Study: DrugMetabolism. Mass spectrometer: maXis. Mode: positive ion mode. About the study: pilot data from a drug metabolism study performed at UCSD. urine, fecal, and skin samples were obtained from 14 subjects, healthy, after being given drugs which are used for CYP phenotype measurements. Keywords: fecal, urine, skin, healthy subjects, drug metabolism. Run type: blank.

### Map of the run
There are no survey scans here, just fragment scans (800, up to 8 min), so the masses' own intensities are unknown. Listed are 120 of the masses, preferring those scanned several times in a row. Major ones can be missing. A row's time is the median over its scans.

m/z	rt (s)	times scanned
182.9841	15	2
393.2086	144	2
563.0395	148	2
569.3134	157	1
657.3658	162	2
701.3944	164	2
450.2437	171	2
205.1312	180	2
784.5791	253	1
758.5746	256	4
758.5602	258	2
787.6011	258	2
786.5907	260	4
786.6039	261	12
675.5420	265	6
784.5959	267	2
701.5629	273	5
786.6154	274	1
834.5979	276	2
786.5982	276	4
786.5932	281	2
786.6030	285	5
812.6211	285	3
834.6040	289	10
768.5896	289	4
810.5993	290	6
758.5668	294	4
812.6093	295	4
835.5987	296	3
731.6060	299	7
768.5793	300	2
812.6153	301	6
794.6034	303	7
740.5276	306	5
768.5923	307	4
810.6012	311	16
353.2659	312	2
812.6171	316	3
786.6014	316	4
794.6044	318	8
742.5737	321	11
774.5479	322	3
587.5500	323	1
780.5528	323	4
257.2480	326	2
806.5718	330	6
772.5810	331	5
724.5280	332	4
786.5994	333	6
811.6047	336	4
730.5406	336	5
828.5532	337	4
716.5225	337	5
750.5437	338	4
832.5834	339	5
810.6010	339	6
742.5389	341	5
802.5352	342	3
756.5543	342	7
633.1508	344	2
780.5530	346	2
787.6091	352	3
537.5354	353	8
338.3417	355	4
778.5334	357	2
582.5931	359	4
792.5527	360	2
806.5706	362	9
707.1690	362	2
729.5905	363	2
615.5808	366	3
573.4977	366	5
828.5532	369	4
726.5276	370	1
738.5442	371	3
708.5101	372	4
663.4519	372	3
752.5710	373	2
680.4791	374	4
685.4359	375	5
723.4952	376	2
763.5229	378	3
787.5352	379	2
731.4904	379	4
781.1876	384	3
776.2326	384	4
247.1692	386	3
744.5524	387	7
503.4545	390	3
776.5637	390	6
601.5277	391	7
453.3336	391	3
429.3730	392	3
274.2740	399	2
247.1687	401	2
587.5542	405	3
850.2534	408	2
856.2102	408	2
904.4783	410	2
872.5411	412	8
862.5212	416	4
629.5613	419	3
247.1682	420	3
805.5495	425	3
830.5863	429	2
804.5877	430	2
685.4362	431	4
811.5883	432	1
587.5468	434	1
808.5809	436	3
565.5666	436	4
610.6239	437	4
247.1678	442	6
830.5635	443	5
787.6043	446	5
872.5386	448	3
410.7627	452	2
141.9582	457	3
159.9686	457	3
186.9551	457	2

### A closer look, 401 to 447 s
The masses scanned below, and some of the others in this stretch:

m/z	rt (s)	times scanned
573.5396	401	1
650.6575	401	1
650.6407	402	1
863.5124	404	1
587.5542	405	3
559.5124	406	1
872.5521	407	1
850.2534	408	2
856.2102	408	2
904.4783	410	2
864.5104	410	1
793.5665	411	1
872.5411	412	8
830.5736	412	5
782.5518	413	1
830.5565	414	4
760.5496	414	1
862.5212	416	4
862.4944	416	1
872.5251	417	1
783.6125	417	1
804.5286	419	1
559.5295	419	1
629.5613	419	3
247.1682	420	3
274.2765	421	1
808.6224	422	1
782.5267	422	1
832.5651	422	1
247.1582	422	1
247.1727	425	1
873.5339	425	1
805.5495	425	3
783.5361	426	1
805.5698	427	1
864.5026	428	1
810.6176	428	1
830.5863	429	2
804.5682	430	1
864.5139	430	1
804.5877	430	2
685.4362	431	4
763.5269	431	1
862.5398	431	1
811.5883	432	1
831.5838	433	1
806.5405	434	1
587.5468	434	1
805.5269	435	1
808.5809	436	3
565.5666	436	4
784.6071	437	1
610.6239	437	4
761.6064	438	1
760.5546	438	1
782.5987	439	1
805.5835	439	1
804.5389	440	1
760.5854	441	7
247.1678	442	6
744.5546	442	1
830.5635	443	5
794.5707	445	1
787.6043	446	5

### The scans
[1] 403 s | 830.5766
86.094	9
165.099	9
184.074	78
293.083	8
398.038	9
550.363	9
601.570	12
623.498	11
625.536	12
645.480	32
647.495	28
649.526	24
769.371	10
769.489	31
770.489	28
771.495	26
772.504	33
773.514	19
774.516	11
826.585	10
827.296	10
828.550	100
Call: Precursor loses C4H8 to 774.516, C3H9N to 771.495. Formula: undetermined. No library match.

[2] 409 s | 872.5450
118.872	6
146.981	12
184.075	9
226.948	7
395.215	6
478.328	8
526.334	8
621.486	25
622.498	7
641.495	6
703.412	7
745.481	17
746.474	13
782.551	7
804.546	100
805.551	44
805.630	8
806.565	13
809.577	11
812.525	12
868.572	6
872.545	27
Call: Best ion formula, uncertain: C47H80NNaO10P+. Another ion of the same compound would help confirm this.
Assigned peaks: 146.981 C2H5NaO4P+; 872.545 precursor

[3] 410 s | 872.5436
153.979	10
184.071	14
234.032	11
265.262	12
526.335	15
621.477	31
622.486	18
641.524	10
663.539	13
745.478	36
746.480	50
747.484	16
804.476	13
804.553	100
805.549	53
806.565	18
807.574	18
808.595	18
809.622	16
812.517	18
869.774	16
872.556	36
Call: Best ion formula, uncertain: C47H80NNaO10P+. Another ion of the same compound would help confirm this.

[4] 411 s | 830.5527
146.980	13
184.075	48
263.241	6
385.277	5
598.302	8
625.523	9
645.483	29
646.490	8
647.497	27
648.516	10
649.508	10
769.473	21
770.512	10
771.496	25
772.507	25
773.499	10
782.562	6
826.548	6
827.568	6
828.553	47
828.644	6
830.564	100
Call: Best ion formula, uncertain: C44H81NO11P+.
Assigned peaks: 648.516 C39H70NO6+ (loss of C5H11O5P); 772.507 C41H75NO10P+ (loss of C3H6O); 773.499 C41H74O11P+ (loss of C3H7N)

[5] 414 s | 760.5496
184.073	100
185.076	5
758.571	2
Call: C41H79NO9P+; most likely C41H78NO9P as [M+H]+. No structure assigned. Likely class: Glycerophospholipids.

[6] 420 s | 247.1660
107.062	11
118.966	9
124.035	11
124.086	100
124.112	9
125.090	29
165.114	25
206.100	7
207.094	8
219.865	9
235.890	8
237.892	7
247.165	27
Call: Ion formula C12H19N6+; adduct and structure open. A better scan would help confirm this.
Assigned peaks: 124.086 C6H10N3+ (loss of C6H9N3); 124.112 C8H14N+ (loss of C4H5N5); 165.114 C8H13N4+ (loss of C4H6N2); 247.165 precursor

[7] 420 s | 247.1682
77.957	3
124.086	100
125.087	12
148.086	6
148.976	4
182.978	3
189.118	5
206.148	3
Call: Best ion formula, uncertain: C16H23O2+.

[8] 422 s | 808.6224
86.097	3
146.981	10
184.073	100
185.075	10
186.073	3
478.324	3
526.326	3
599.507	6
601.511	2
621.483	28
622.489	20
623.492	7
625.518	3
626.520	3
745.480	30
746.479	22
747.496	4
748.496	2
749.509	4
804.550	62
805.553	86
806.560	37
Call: Best ion formula, uncertain: C47H87NO7P+. Much of the strong signal is not assigned to this ion.

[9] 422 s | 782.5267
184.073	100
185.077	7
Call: Best ion formula, uncertain: C43H77NO9P+.

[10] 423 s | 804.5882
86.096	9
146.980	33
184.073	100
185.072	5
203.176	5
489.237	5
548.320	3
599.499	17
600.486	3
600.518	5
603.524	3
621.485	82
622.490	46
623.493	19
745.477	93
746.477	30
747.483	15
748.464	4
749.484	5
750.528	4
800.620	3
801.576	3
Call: Best ion formula, uncertain: C47H83NO7P+. This spectrum alone may not be enough to confirm it.
Assigned peaks: 86.096 C5H12N+

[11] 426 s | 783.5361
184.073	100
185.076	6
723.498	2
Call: Best ion formula, uncertain: C43H77NO9P+.

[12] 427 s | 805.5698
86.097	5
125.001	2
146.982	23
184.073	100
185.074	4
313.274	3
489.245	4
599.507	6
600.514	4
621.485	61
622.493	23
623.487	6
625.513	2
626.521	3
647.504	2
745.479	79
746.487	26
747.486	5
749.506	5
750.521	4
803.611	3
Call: Best ion formula, uncertain: C42H82N2O10P+. A better scan would help confirm this.
Assigned peaks: 86.097 C5H12N+; 746.487 C39H73NO10P+ (loss of C3H9N); 749.506 C38H74N2O10P+ (loss of C4H8)

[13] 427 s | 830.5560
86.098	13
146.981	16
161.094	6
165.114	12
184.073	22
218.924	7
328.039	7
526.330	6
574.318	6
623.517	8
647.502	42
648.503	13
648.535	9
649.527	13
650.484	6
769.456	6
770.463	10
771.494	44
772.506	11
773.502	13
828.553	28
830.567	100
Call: Best ion formula, uncertain: C44H81NO11P+.
Assigned peaks: 86.098 C5H12N+; 161.094 C11H13O+; 650.484 C38H69NO5P+ (loss of C6H12O6); 772.506 C41H75NO10P+ (loss of C3H6O)

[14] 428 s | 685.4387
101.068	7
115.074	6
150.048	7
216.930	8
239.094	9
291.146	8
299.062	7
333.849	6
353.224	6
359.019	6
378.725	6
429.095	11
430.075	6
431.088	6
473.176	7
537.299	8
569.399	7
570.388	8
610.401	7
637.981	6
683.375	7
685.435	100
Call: Best ion formula, uncertain: C42H63NaO4P+. Another ion of the same compound would help confirm this.

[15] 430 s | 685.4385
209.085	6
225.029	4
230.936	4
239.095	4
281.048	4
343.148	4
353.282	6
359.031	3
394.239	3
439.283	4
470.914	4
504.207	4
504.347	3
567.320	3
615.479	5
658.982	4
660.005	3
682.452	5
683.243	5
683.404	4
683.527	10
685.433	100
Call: Best ion formula, uncertain: C42H63NaO4P+. Another ion of the same compound would help confirm this.

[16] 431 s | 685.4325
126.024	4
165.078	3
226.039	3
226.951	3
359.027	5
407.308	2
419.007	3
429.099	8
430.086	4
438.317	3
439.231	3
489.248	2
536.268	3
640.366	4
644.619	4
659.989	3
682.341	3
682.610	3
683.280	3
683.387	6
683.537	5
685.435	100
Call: Best ion formula, uncertain: C42H63NaO4P+. Another ion of the same compound would help confirm this.

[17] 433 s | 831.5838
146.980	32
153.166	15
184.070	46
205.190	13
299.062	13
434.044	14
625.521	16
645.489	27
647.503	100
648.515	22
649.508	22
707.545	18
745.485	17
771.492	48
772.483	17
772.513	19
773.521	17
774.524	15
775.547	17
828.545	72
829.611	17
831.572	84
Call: Precursor loses C3H9N to 772.513. Formula: undetermined. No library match.

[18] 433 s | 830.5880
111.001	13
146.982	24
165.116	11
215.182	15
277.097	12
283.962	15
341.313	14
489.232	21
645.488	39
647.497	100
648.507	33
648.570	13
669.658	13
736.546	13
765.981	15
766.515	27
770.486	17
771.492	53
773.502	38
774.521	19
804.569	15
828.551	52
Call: Precursor loses C4H8 to 774.521. Formula: undetermined. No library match.

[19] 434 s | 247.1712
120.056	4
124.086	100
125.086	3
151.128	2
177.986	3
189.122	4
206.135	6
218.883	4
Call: Best ion formula, uncertain: C16H23O2+. A better scan would help confirm this.

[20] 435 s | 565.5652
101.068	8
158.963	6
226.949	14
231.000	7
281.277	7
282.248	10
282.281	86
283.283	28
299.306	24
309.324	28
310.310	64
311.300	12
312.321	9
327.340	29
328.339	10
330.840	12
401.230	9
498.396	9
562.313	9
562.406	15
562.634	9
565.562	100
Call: Likely N-[2-(hexadecanoylamino)ethyl]octadecanamide, CCCCCCCCCCCCCCCCCC(=O)NCCNC(=O)CCCCCCCCCCCCCCC or a close isomer (C36H72N2O2, [M+H]+). Likely class: Fatty Acyls. A better scan would help confirm this.
Assigned peaks: 282.281 C18H36NO+; 299.306 C18H39N2O+; 309.324 C20H41N2+; 310.310 C20H40NO+; 565.562 precursor

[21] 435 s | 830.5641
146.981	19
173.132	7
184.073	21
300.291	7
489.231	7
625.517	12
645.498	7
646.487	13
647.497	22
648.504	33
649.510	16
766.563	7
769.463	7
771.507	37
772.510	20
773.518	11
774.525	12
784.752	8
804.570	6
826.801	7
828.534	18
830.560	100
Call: A weak lead: PC O-38:6;O, C46H82NO8P, [M+Na]+. A better scan would help confirm this.
Assigned peaks: 146.981 C2H5NaO4P+; 173.132 C13H17+; 300.291 C18H38NO2+; 830.560 precursor

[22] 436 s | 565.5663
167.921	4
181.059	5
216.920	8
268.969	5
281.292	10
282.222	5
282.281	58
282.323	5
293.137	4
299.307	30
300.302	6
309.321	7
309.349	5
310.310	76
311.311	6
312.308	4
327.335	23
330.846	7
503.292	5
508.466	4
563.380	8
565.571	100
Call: Candidate ion formulas, none certain: C36H73N2O2+ 0.45. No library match.

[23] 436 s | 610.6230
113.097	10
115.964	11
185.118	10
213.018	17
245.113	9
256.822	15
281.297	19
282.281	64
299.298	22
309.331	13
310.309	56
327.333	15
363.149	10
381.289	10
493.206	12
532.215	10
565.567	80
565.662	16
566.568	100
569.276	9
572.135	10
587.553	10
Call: Best ion formula, uncertain: C38H80N3O2+. Another ion of the same compound would help confirm this.
Assigned peaks: 282.281 C18H36NO+; 310.309 C20H40NO+; 327.333 C20H43N2O+; 565.567 C36H73N2O2+ (loss of C2H7N)

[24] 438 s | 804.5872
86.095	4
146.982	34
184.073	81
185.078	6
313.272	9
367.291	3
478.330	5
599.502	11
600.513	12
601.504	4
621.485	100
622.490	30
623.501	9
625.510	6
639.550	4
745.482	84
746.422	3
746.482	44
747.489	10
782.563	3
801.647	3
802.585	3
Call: Best ion formula, uncertain: C45H84NNaO7P+. Another ion of the same compound would help confirm this.
Assigned peaks: 86.095 C5H12N+; 146.982 C2H5NaO4P+; 313.272 C19H37O3+; 478.330 C24H49NO6P+

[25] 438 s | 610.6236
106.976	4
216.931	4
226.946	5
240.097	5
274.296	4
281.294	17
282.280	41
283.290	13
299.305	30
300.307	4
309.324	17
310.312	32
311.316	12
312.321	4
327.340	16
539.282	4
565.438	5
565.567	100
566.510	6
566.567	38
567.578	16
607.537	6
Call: Precursor loses C2H7N to 565.567. Candidate ion formulas, none certain: C38H80N3O2+ 0.41. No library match.

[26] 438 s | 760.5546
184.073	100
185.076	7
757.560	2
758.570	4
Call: Best ion formula, uncertain: C40H79N3O8P+.
Structure candidates for C40H79N3O8P [M+H]+, most likely first: CCCCCCCCCCCCCCCC(=O)OCC(COP(=O)(O)OCC[N+](C)(C)C)OC(=O)CCCCCCCCCCC1(CCCC)N=N1 0.13; CCCCCCCCCCCCCC(=O)OCC(COP(=O)(O)OCC[N+](C)(C)C)OC(=O)CCCCC1(CCCCCCCCCCCC)N=N1 0.06; CCCCCCCCCCCCCCCC(=O)OCC(COP(=O)(O)OCC[N+](C)(C)C)OC(=O)CCCCC1(CCCCCCCCCC)N=N1 0.05; CCCCCCCCCCCCCC(=O)OCC(COP(=O)(O)OCC[N+](C)(C)C)OC(=O)CCCCCCCCCCCCC1(CCCC)N=N1 0.05; none of these 0.71

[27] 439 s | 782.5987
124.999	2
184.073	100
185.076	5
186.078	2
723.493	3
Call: Best ion formula, uncertain: C45H85NO7P+.

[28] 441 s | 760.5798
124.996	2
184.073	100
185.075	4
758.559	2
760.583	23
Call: C42H83NO8P+; most likely C42H82NO8P as [M+H]+. No structure assigned. Likely class: Glycerophospholipids.

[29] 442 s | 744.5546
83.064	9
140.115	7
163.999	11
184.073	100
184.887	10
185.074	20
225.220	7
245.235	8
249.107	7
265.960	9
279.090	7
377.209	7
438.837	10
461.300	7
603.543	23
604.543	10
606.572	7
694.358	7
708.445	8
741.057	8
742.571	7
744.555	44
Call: Ion formula C41H79NO8P+; adduct and structure open. Likely class: Glycerophospholipids.
Assigned peaks: 225.220 C15H29O+; 461.300 C24H46O6P+; 603.543 C36H76O4P+ (loss of C5H3NO4); 744.555 precursor

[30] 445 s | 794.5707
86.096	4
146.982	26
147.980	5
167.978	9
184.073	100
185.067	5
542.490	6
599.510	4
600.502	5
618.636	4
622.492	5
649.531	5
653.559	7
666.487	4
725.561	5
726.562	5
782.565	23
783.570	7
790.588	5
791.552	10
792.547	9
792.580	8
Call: Best ion formula, uncertain: C45H81NO8P+. Likely class: Glycerophospholipids.
Assigned peaks: 86.096 C5H12N+; 147.980 C3H3NO4P+; 542.490 C36H64NO2+; 622.492 C37H69NO4P+ (loss of C8H12O4); 653.559 C40H78O4P+ (loss of C5H3NO4)

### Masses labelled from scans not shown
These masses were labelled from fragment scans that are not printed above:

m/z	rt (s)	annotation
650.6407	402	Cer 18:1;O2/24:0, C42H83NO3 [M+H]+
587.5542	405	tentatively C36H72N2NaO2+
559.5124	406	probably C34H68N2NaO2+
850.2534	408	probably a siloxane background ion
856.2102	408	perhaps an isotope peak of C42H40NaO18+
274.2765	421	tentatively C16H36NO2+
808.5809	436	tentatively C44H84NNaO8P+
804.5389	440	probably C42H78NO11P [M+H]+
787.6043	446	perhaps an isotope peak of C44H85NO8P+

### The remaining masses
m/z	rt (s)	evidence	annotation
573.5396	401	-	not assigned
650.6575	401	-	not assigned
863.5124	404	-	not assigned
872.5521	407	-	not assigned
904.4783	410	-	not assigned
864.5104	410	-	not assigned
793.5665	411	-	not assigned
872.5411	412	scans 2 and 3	tentatively C47H80NNaO10P+
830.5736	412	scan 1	not assigned
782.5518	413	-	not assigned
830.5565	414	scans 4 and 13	tentatively C44H81NO11P+
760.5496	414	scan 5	probably C41H78NO9P [M+H]+
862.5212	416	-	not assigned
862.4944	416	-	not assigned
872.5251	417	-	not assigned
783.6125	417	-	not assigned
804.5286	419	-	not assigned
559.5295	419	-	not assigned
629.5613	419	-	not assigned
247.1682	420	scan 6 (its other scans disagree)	probably C12H19N6+
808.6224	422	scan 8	tentatively C47H87NO7P+ (the spectrum may be mixed)
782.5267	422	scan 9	tentatively C43H77NO9P+
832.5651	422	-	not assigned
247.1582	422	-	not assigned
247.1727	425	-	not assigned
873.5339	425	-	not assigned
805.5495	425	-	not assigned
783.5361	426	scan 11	perhaps an isotope peak of C43H77NO9P+
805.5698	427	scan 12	tentatively C42H82N2O10P+
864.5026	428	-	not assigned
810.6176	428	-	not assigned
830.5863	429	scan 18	not assigned
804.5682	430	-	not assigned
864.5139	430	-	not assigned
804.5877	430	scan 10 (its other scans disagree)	tentatively C47H83NO7P+
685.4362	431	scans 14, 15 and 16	tentatively C42H63NaO4P+
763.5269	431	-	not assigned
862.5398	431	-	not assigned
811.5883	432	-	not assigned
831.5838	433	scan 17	not assigned
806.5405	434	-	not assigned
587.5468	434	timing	probably [M+Na]+ of the molecule that gives 565.5666 (likely N-[2-(hexadecanoylamino)ethyl]octadecanamide or an isomer), usually a lab contaminant
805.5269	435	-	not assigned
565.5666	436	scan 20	likely N-[2-(hexadecanoylamino)ethyl]octadecanamide or an isomer, C36H72N2O2 [M+H]+, usually a lab contaminant
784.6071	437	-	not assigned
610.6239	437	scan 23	tentatively C38H80N3O2+
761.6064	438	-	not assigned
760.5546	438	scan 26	tentatively C40H79N3O8P+
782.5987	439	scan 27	tentatively C45H85NO7P+
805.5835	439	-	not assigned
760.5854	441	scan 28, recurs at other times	probably C42H82NO8P [M+H]+ (perhaps background, or a peak's tail)
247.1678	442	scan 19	tentatively C16H23O2+
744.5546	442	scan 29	C41H79NO8P+
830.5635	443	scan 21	tentatively PC O-38:6;O, C46H82NO8P [M+Na]+
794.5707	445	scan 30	tentatively C45H81NO8P+

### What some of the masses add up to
- At 436 s, 2 masses probably come from one molecule, likely N-[2-(hexadecanoylamino)ethyl]octadecanamide or an isomer (C36H72N2O2), usually a lab contaminant: 565.5666 [M+H]+ and 587.5468 [M+Na]+.